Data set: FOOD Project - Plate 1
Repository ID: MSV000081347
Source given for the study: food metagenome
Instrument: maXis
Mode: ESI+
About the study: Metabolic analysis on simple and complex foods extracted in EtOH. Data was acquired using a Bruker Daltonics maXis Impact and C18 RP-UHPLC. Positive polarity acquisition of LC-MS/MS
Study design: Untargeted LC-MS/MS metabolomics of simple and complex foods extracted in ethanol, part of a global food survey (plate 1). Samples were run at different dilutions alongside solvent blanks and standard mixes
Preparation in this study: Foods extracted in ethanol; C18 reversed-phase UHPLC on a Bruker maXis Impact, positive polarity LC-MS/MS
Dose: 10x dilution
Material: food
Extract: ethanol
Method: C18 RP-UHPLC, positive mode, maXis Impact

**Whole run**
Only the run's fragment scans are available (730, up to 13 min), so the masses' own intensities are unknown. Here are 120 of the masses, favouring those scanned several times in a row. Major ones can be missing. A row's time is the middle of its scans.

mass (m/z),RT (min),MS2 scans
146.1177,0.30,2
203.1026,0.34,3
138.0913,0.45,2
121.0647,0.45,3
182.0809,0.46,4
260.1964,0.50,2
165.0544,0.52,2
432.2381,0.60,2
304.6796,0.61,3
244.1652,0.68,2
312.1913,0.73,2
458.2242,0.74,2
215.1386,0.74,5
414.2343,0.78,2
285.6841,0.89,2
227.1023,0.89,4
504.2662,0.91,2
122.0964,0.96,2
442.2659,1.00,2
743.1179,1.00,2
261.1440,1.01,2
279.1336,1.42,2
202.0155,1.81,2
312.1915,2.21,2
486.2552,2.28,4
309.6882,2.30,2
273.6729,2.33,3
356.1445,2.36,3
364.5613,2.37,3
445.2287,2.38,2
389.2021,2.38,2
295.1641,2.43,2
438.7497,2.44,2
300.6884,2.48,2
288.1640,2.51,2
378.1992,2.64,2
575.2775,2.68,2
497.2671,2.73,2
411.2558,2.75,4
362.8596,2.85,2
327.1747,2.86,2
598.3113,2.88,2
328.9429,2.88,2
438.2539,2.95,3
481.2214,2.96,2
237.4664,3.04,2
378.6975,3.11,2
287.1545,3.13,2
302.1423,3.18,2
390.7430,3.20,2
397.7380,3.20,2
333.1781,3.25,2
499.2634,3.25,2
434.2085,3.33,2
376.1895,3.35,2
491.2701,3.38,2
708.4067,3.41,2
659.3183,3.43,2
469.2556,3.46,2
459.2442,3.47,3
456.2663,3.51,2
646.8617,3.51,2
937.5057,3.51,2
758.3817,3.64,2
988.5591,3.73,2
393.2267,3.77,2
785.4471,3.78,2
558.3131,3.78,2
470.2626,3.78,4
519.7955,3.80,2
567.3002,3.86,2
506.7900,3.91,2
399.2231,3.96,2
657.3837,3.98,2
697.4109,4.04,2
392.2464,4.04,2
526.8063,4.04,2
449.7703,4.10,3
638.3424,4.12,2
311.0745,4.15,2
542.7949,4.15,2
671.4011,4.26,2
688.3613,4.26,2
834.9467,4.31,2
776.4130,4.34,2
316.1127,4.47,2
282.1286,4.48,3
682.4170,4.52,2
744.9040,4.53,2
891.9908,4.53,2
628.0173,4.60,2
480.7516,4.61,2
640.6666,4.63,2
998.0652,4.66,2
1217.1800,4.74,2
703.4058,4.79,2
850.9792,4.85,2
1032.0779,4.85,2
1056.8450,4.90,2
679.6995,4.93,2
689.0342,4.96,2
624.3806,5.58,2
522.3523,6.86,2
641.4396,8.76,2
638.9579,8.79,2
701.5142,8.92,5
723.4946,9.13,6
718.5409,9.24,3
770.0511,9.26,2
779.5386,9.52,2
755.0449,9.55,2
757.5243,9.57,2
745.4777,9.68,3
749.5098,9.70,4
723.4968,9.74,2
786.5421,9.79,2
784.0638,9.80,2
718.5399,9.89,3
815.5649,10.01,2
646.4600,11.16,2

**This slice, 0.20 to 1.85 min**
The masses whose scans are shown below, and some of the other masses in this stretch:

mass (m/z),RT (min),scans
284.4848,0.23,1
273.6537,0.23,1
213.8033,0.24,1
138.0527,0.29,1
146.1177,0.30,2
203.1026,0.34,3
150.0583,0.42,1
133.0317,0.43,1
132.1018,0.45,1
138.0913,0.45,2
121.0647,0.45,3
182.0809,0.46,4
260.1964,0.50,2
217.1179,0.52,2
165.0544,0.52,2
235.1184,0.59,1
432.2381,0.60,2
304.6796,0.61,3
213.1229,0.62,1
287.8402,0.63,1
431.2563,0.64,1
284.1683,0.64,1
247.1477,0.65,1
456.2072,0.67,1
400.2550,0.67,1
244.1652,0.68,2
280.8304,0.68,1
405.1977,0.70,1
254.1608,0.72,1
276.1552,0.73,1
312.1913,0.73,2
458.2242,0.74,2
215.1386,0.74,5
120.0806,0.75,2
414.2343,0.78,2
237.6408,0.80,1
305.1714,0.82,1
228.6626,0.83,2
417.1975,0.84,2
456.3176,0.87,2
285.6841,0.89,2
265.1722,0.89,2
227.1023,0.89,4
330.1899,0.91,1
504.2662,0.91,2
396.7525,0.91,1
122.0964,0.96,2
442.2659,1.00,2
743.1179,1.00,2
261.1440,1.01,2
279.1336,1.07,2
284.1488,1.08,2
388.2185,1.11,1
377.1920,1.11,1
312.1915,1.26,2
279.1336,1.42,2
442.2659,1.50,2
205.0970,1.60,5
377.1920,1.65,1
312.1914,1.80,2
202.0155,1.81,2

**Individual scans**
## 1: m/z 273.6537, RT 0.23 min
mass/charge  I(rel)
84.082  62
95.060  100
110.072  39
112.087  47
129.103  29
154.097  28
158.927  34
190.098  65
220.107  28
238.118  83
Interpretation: Not annotated.

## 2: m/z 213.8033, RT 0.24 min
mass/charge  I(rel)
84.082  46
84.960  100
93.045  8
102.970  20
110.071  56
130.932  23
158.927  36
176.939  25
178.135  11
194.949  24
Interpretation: No annotation.

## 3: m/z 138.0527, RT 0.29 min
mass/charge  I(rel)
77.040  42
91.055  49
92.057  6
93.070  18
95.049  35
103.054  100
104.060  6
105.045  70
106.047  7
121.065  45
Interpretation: Ion formula probably C7H8NO2+. Some main peaks are unassigned, so the spectrum may be mixed.

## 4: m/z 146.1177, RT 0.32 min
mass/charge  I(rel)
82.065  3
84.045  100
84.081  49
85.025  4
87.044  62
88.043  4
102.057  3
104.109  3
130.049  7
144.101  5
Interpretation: [M]+ of C7H16NO2; best candidate, uncertain: Acetylcholine, CC(=O)OCC[N+](C)(C)C. A better scan would help confirm this. Confidence 0.50.
Structure candidates for C7H16NO2 [M]+, most likely first: Acetylcholine, CC(=O)OCC[N+](C)(C)C (0.50); Deoxycarnitine, C[N+](C)(C)CCCC(=O)O (0.08); not listed (0.42)
Assigned peaks: 87.044 = C4H7O2+ (loss of C3H9N); 84.081 = C5H10N+ (loss of C2H6O2); 84.045 = C4H6NO+

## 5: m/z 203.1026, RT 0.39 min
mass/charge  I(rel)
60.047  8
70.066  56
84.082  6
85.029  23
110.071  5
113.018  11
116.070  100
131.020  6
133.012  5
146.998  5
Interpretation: [M+H]+ of C8H14N2O4; a weak lead is Ser-Pro, NC(CO)C(=O)N1CCCC1C(=O)O or something close to it. The call may need more than this one scan. Confidence 0.51.
Assigned peaks: 116.070 = C5H10NO2+ (loss of C3H5NO2); 85.029 = C4H5O2+; 84.082 = C5H10N+

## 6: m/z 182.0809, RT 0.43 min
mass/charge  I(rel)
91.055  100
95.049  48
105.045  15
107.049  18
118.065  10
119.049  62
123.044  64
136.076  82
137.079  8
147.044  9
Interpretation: C9H11NO3, seen as [M+H]+. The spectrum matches Tyrosine, NC(Cc1ccc(O)cc1)C(=O)O (MSI level 2).
Assigned peaks: 147.044 = C9H7O2+ (loss of H2O + NH3); 136.076 = C8H10NO+ tyrosine immonium; 123.044 = C7H7O2+ (loss of C2H5NO); 119.049 = C8H7O+ (loss of CH5NO2); 118.065 = C8H8N+ (loss of CH2O2 + H2O); 107.049 = C7H7O+ hydroxybenzyl; 95.049 = C6H7O+ (*c1ccc(O)cc1); 91.055 = C7H7+ benzyl/tropylium

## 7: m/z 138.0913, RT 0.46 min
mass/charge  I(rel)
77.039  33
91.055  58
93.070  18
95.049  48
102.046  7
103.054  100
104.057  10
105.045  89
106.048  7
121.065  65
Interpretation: The ion is C8H12NO+. Confidence 1.00.
Assigned peaks: 121.065 = C8H9O+ (loss of NH3); 103.054 = C8H7+ (loss of H2O + NH3); 95.049 = C6H7O+ (loss of C2H5N); 93.070 = C7H9+ (loss of CH3NO); 91.055 = C7H7+ (loss of CH5NO); 77.039 = C6H5+ (loss of C2H7NO)

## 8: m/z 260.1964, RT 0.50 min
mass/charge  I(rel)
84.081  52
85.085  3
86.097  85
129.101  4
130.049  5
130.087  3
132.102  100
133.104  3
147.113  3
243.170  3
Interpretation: Likely formula C12H25N3O3 ([M+H]+, ion C12H26N3O3+). Confidence 0.99.
Assigned peaks: 132.102 = C6H14NO2+; 130.049 = C5H8NO3+; 86.097 = C5H12N+; 84.081 = C5H10N+

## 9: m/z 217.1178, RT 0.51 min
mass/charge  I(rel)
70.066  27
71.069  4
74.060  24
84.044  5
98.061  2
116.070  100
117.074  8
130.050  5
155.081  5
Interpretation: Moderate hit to H-thr-pro-oh, CC(O)C(N)C(=O)N1CCCC1C(=O)O; C9H16N2O4 as [M+H]+. The formula is firmer than the structure.
Assigned peaks: 155.081 = C7H11N2O2+ (loss of C2H6O2); 130.050 = C5H8NO3+ (loss of C4H9NO); 116.070 = C5H10NO2+; 84.044 = C4H6NO+; 74.060 = C3H8NO+

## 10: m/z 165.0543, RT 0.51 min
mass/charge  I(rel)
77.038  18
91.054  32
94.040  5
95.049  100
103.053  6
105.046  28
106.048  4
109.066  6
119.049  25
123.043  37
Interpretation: Comes out with scan 6, and the two masses fit one molecule, C9H11NO3, as [M+H]+ there and [M+H-NH3]+ here. That would make the ion C9H9O3+.
Assigned peaks: 123.043 = C7H7O2+ (loss of C2H2O); 119.049 = C8H7O+ (loss of CH2O2); 95.049 = C6H7O+ (loss of C3H2O2); 91.054 = C7H7+ (loss of C2H2O3); 77.038 = C6H5+ (loss of C3H4O3)

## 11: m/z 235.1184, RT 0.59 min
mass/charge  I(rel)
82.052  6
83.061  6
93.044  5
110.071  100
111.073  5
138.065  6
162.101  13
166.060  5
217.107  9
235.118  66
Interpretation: Putatively Cyclo(his-pro) (C11H14N4O2, [M+H]+): O=C1NC(Cc2cnc[nH]2)C(=O)N2CCCC12.
Assigned peaks: 235.118 = C11H15N4O2+ (precursor); 166.060 = C7H8N3O2+ (loss of C4H7N); 138.065 = C6H8N3O+ (loss of C5H7NO); 110.071 = C5H8N3+; 93.044 = C5H5N2+; 83.061 = C4H7N2+

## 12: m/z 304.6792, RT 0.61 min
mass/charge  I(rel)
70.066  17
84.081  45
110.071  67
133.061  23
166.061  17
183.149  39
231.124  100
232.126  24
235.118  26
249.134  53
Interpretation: Small ions: 84.081 C5H10N+.

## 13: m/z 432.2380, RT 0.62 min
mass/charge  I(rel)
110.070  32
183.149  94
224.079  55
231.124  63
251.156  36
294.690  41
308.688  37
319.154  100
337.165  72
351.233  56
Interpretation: Unknown.

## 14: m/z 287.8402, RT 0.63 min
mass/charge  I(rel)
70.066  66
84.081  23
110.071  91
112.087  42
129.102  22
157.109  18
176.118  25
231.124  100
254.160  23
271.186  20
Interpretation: Small ions: 84.081 C5H10N+.

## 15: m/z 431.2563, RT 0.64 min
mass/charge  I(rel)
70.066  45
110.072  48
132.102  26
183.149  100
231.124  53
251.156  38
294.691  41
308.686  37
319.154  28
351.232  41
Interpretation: Small ions: 132.102 C6H14NO2+.

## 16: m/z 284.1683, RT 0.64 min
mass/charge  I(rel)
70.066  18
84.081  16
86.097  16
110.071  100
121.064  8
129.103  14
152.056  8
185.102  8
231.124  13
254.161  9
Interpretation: Small ions: 129.103 C6H13N2O+, 86.097 C5H12N+, 84.081 C5H10N+.

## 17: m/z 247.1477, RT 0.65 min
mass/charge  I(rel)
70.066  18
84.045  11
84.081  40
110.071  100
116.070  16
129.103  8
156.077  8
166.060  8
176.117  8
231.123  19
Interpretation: Small ions: 129.103 C6H13N2O+, 116.070 C5H10NO2+, 84.081 C5H10N+, 84.045 C4H6NO+.

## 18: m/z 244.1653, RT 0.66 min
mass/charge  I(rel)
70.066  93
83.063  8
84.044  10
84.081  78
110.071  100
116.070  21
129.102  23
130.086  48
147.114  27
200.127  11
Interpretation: Ion formula probably C11H22N3O3+. The call may need more than this one scan. Confidence 0.81.
Assigned peaks: 200.127 = C10H18NO3+ (loss of CH4N2); 147.114 = C6H15N2O2+ (loss of C5H7NO); 130.086 = C6H12NO2+; 129.102 = C6H13N2O+; 116.070 = C5H10NO2+; 110.071 = C5H8N3+; 84.081 = C5H10N+; 84.044 = C4H6NO+; 70.066 = C4H8N+

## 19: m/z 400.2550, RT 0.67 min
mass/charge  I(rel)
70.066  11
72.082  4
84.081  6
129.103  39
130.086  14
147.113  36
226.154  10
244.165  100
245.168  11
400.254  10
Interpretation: Likely formula C18H33N5O5 ([M+H]+, ion C18H34N5O5+). Confidence 0.98. Likely class: Polypeptides.
Structure candidates for C18H33N5O5 [M+H]+, most likely first: CC(C)C(NC(=O)CN)C(=O)N1CCCC1C(=O)NC(CCCCN)C(=O)O (in silico) (0.21); not listed (0.79)
Assigned peaks: 400.254 = C18H34N5O5+ (precursor); 244.165 = C11H22N3O3+; 226.154 = C11H20N3O2+; 147.113 = C6H15N2O2+; 130.086 = C6H12NO2+; 129.103 = C6H13N2O+; 84.081 = C5H10N+

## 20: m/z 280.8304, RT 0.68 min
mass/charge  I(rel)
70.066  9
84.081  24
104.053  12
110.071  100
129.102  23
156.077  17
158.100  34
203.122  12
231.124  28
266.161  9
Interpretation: No confident match or formula.

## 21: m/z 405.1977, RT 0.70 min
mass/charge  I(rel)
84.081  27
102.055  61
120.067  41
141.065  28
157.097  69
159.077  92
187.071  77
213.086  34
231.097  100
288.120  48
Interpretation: Likely formula C16H28N4O8 ([M+H]+, ion C16H29N4O8+). Confidence 0.92.
Structure candidates for C16H28N4O8 [M+H]+, most likely first: CC(C)C(N)C(=O)NCC(=O)NC(CCC(=O)O)C(=O)NC(C(=O)O)C(C)O (in silico) (0.19); not listed (0.81)
Assigned peaks: 231.097 = C9H15N2O5+; 213.086 = C9H13N2O4+; 187.071 = C7H11N2O4+; 159.077 = C6H11N2O3+; 157.097 = C7H13N2O2+; 141.065 = C6H9N2O2+; 102.055 = C4H8NO2+; 84.081 = C5H10N+

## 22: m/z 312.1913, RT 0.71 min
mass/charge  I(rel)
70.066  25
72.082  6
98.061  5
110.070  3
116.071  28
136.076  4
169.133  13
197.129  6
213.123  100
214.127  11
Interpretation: Putatively Val-pro-pro (C15H25N3O4, [M+H]+): CC(C)C(N)C(=O)N1CCCC1C(=O)N1CCCC1C(=O)O.
Assigned peaks: 213.123 = C10H17N2O3+ (*N1CCCC1C(=O)N1CCCC1C(=O)O); 197.129 = C10H17N2O2+ (*C(=O)C1CCCN1C(=O)C(N)C(C)C); 169.133 = C9H17N2O+ (*C1CCCN1C(=O)C(N)C(C)C); 116.071 = C5H10NO2+ (*N1CCCC1C(=O)O)

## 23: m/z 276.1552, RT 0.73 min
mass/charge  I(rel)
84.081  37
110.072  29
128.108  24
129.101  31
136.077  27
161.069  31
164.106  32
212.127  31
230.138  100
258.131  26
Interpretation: Small ions: 84.081 C5H10N+.

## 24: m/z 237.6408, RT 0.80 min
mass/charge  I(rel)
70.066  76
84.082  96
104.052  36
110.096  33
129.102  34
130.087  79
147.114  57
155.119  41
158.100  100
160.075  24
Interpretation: Not annotated.

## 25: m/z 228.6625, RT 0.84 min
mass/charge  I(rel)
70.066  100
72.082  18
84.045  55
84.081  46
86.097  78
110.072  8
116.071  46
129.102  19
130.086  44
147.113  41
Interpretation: Unassigned.

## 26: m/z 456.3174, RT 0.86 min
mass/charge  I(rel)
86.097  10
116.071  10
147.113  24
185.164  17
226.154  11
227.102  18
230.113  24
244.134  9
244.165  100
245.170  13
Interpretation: Ranked ion formulas (unconfirmed): C22H42N5O5+, score 0.11. Small ions: 147.113 C6H15N2O2+, 116.071 C5H10NO2+, 86.097 C5H12N+.

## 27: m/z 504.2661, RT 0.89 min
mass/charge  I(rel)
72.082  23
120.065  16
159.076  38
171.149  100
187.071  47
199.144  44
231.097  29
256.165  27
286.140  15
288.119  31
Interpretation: Likely formula C21H37N5O9 ([M+H]+, ion C21H38N5O9+). Confidence 0.86.
Structure candidates for C21H37N5O9 [M+H]+, most likely first: CC(C)C(N)C(=O)NC(C(=O)NCC(=O)NC(CCC(=O)O)C(=O)NC(C(=O)O)C(C)O)C(C)C (in silico) (0.12); not listed (0.88)
Assigned peaks: 288.119 = C11H18N3O6+; 286.140 = C12H20N3O5+; 256.165 = C12H22N3O3+; 231.097 = C9H15N2O5+; 199.144 = C10H19N2O2+; 187.071 = C7H11N2O4+; 171.149 = C9H19N2O+; 159.076 = C6H11N2O3+; 120.065 = C4H10NO3+

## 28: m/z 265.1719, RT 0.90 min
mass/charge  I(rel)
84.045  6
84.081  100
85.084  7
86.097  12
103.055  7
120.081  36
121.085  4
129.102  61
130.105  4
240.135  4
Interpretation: Small ions: 120.081 C8H10N+, 103.055 C8H7+, 86.097 C5H12N+, 84.081 C5H10N+.

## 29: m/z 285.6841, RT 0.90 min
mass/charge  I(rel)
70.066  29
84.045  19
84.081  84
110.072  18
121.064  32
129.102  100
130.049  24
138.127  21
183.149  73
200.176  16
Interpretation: Small ions: 84.081 C5H10N+, 84.045 C4H6NO+.

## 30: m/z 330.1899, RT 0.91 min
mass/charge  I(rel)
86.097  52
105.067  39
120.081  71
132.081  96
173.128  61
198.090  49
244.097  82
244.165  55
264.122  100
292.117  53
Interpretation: Small ions: 132.081 C9H10N+, 120.081 C8H10N+, 86.097 C5H12N+.

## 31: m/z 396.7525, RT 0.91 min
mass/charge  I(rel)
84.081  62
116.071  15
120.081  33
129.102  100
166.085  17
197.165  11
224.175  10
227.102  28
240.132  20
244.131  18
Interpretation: Small ions: 120.081 C8H10N+, 116.071 C5H10NO2+, 84.081 C5H10N+.

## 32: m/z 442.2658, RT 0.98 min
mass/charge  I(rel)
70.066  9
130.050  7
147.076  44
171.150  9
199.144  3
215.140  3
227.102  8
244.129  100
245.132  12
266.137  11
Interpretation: Likely formula C20H35N5O6 ([M+H]+, ion C20H36N5O6+). Confidence 0.98.
Structure candidates for C20H35N5O6 [M+H]+, most likely first: CC(C)C(N)C(=O)NC(C(=O)N1CCCC1C(=O)NC(CCC(N)=O)C(=O)O)C(C)C (in silico) (0.17); CCC(C)C(NC(=O)C(C)(C)N)C(=O)N1CCCC1C(=O)NC(CCC(N)=O)C(=O)O (in silico) (0.03); not listed (0.80)
Assigned peaks: 266.137 = C12H18N4O3+•; 244.129 = C10H18N3O4+; 227.102 = C10H15N2O4+; 171.150 = C9H19N2O+; 147.076 = C5H11N2O3+; 130.050 = C5H8NO3+; 70.066 = C4H8N+

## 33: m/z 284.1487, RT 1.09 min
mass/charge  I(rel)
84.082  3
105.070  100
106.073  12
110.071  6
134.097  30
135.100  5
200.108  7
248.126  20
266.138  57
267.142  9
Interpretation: Likely formula C14H21NO5 ([M+H]+, ion C14H22NO5+). Confidence 0.97.
Structure candidates for C14H21NO5 [M+H]+, most likely first: 3,4,5,6-tetrahydroxy-2-(2-phenylethylamino)hexanal, O=CC(NCCc1ccccc1)C(O)C(O)C(O)CO (0.14); OCC1OC(O)(CNCCc2ccccc2)C(O)C1O (in silico) (0.05); OC1COC(O)(CNCCc2ccccc2)C(O)C1O (in silico) (0.05); OCC1(O)OC(CNCCc2ccccc2)C(O)C1O (0.03); not listed (0.73)
Assigned peaks: 266.138 = C14H20NO4+ (loss of H2O); 200.108 = C13H14NO+; 134.097 = C9H12N+; 105.070 = C8H9+

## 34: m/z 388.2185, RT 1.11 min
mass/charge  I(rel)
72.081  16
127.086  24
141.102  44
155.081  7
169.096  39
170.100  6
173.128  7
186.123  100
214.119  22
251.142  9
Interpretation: Likely formula C16H29N5O6 ([M+H]+, ion C16H30N5O6+). Confidence 0.99.
Structure candidates for C16H29N5O6 [M+H]+, most likely first: CC(C)C(NC(=O)C(N)CC(N)=O)C(=O)NC(C(=O)NCC(=O)O)C(C)C (in silico) (0.21); not listed (0.79)
Assigned peaks: 214.119 = C9H16N3O3+; 186.123 = C8H16N3O2+; 173.128 = C8H17N2O2+; 169.096 = C8H13N2O2+; 155.081 = C7H11N2O2+; 141.102 = C7H13N2O+; 72.081 = C4H10N+

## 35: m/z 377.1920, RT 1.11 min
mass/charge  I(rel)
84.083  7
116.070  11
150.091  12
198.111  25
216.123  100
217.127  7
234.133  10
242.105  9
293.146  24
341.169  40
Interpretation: Likely formula C16H28N2O8 ([M+H]+, ion C16H29N2O8+). Confidence 0.99.
Structure candidates for C16H28N2O8 [M+H]+, most likely first: CC(C)C(NCC(=O)C(O)C(O)C(O)CO)C(=O)N1CCCC1C(=O)O (in silico) (0.14); not listed (0.86)
Assigned peaks: 341.169 = C16H25N2O6+ (loss of 2 H2O); 234.133 = C10H20NO5+; 216.123 = C10H18NO4+; 150.091 = C9H12NO+; 116.070 = C5H10NO2+

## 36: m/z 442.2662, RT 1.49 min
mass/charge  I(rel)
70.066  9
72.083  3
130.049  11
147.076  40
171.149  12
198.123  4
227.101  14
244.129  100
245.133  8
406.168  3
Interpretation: Likely formula C20H35N5O6 ([M+H]+, ion C20H36N5O6+). Confidence 0.99.
Structure candidates for C20H35N5O6 [M+H]+, most likely first: CC(C)C(N)C(=O)NC(C(=O)N1CCCC1C(=O)NC(CCC(N)=O)C(=O)O)C(C)C (in silico) (0.17); CCC(C)C(NC(=O)C(C)(C)N)C(=O)N1CCCC1C(=O)NC(CCC(N)=O)C(=O)O (in silico) (0.03); not listed (0.80)
Assigned peaks: 244.129 = C10H18N3O4+; 227.101 = C8H13N5O3+•; 198.123 = C9H16N3O2+; 171.149 = C9H19N2O+; 147.076 = C5H11N2O3+; 130.049 = C5H8NO3+

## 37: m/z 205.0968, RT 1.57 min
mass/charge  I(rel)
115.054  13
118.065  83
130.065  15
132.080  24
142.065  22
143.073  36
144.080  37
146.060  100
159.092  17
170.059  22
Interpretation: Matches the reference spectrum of Tryptophan. Formula C11H12N2O2, ion [M+H]+, structure NC(Cc1c[nH]c2ccccc12)C(=O)O. Regioisomers cannot be ruled out by MS2.
Assigned peaks: 170.059 = C11H8NO+ (loss of H2O + NH3); 159.092 = C10H11N2+ tryptophan immonium; 146.060 = C9H8NO+ (loss of C2H5NO); 144.080 = C10H10N+ (loss of CH3NO2); 143.073 = C10H9N+•; 142.065 = C10H8N+ (loss of CH5NO2); 132.080 = C9H10N+ (*Cc1c[nH]c2ccccc12); 130.065 = C9H8N+ indolylmethyl (quinolinium); 118.065 = C8H8N+ (*c1c[nH]c2ccccc12); 115.054 = C9H7+ (loss of C2H6N2O2)

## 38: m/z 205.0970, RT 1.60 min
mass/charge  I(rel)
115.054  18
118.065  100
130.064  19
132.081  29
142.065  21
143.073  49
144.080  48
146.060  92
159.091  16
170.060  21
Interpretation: C11H12N2O2, seen as [M+H]+. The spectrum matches Tryptophan, NC(Cc1c[nH]c2ccccc12)C(=O)O (MSI level 2). Regioisomers cannot be ruled out by MS2.
Assigned peaks: 170.060 = C11H8NO+ (loss of H2O + NH3); 159.091 = C10H11N2+ tryptophan immonium; 146.060 = C9H8NO+ (loss of C2H5NO); 144.080 = C10H10N+ (loss of CH3NO2); 143.073 = C10H9N+•; 142.065 = C10H8N+ (loss of CH5NO2); 132.081 = C9H10N+ (*Cc1c[nH]c2ccccc12); 130.064 = C9H8N+ indolylmethyl (quinolinium); 118.065 = C8H8N+ (*c1c[nH]c2ccccc12); 115.054 = C9H7+ (loss of C2H6N2O2)

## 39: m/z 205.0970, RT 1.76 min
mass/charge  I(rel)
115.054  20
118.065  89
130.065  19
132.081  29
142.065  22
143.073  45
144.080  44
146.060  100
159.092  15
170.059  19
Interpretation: [M+H]+ of Tryptophan (C11H12N2O2); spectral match. NC(Cc1c[nH]c2ccccc12)C(=O)O Isomers are not excluded.
Assigned peaks: 170.059 = C11H8NO+ (loss of H2O + NH3); 159.092 = C10H11N2+ tryptophan immonium; 146.060 = C9H8NO+ (loss of C2H5NO); 144.080 = C10H10N+ (loss of CH3NO2); 143.073 = C10H9N+•; 142.065 = C10H8N+ (loss of CH5NO2); 132.081 = C9H10N+ (*Cc1c[nH]c2ccccc12); 130.065 = C9H8N+ indolylmethyl (quinolinium); 118.065 = C8H8N+ (*c1c[nH]c2ccccc12); 115.054 = C9H7+ (loss of C2H6N2O2)

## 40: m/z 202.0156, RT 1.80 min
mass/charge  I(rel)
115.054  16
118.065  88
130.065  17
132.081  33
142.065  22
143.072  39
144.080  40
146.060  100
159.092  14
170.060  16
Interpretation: Not annotated.

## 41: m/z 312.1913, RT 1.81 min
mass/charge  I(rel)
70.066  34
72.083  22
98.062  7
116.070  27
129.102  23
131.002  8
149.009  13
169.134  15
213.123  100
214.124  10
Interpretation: [M+H]+ of C15H25N3O4: Val-pro-pro, CC(C)C(N)C(=O)N1CCCC1C(=O)N1CCCC1C(=O)O, or an isomer much like it. Confidence 0.96.
Assigned peaks: 213.123 = C10H17N2O3+ (loss of C5H9NO); 169.134 = C9H17N2O+; 129.102 = C6H13N2O+; 116.070 = C5H10NO2+; 70.066 = C4H8N+

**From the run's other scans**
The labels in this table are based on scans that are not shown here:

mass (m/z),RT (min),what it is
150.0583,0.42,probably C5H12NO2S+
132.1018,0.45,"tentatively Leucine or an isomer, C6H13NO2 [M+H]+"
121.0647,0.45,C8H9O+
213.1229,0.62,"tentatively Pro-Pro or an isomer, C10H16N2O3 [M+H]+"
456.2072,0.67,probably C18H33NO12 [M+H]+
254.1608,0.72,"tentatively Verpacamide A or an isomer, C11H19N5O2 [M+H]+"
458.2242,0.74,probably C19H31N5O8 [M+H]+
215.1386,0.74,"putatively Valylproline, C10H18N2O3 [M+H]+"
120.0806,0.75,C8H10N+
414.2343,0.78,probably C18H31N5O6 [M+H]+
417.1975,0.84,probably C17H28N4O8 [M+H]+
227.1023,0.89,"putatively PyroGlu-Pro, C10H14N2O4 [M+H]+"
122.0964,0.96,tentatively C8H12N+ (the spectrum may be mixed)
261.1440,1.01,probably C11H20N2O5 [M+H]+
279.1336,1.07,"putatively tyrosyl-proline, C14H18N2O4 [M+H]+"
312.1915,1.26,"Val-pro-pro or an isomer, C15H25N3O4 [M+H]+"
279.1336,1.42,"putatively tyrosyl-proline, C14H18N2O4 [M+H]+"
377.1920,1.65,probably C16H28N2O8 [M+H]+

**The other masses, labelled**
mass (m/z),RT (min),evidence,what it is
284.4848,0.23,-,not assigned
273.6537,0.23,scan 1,not assigned
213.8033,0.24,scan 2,not assigned
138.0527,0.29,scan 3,tentatively C7H8NO2+ (the spectrum may be mixed)
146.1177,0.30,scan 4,"tentatively Acetylcholine, C7H16NO2 [M]+"
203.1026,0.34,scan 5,"tentatively Ser-Pro or an isomer, C8H14N2O4 [M+H]+"
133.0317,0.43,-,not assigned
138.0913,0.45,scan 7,C8H12NO+
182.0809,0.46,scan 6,"putatively Tyrosine, C9H11NO3 [M+H]+"
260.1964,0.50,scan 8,probably C12H25N3O3 [M+H]+
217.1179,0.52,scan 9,"tentatively H-thr-pro-oh or an isomer, C9H16N2O4 [M+H]+"
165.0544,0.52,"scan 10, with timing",probably [M+H-NH3]+ of the molecule that gives 182.0809 (putatively Tyrosine)
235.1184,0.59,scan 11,"putatively Cyclo(his-pro), C11H14N4O2 [M+H]+"
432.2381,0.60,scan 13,not assigned
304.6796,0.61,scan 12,not assigned
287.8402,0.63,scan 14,not assigned
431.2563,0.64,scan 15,not assigned
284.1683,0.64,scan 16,not assigned
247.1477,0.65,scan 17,not assigned
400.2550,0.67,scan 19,probably C18H33N5O5 [M+H]+
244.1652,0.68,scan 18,tentatively C11H22N3O3+
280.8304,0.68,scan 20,not assigned
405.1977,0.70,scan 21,probably C16H28N4O8 [M+H]+
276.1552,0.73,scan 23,not assigned
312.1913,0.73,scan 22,"putatively Val-pro-pro, C15H25N3O4 [M+H]+"
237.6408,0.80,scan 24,not assigned
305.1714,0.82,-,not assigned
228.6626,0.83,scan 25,not assigned
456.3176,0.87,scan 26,not assigned
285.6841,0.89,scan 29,not assigned
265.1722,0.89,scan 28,not assigned
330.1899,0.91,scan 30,not assigned
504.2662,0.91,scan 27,probably C21H37N5O9 [M+H]+
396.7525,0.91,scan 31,not assigned
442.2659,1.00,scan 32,probably C20H35N5O6 [M+H]+
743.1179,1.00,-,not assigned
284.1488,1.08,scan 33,probably C14H21NO5 [M+H]+
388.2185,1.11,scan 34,probably C16H29N5O6 [M+H]+
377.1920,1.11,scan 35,probably C16H28N2O8 [M+H]+
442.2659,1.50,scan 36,probably C20H35N5O6 [M+H]+
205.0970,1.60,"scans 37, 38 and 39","putatively Tryptophan, C11H12N2O2 [M+H]+"
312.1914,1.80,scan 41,"Val-pro-pro or an isomer, C15H25N3O4 [M+H]+"
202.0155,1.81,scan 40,not assigned

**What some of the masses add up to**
- At 0.46 min, 2 masses probably come from one molecule, putatively Tyrosine (C9H11NO3): 182.0809 [M+H]+ and 165.0544 [M+H-NH3]+.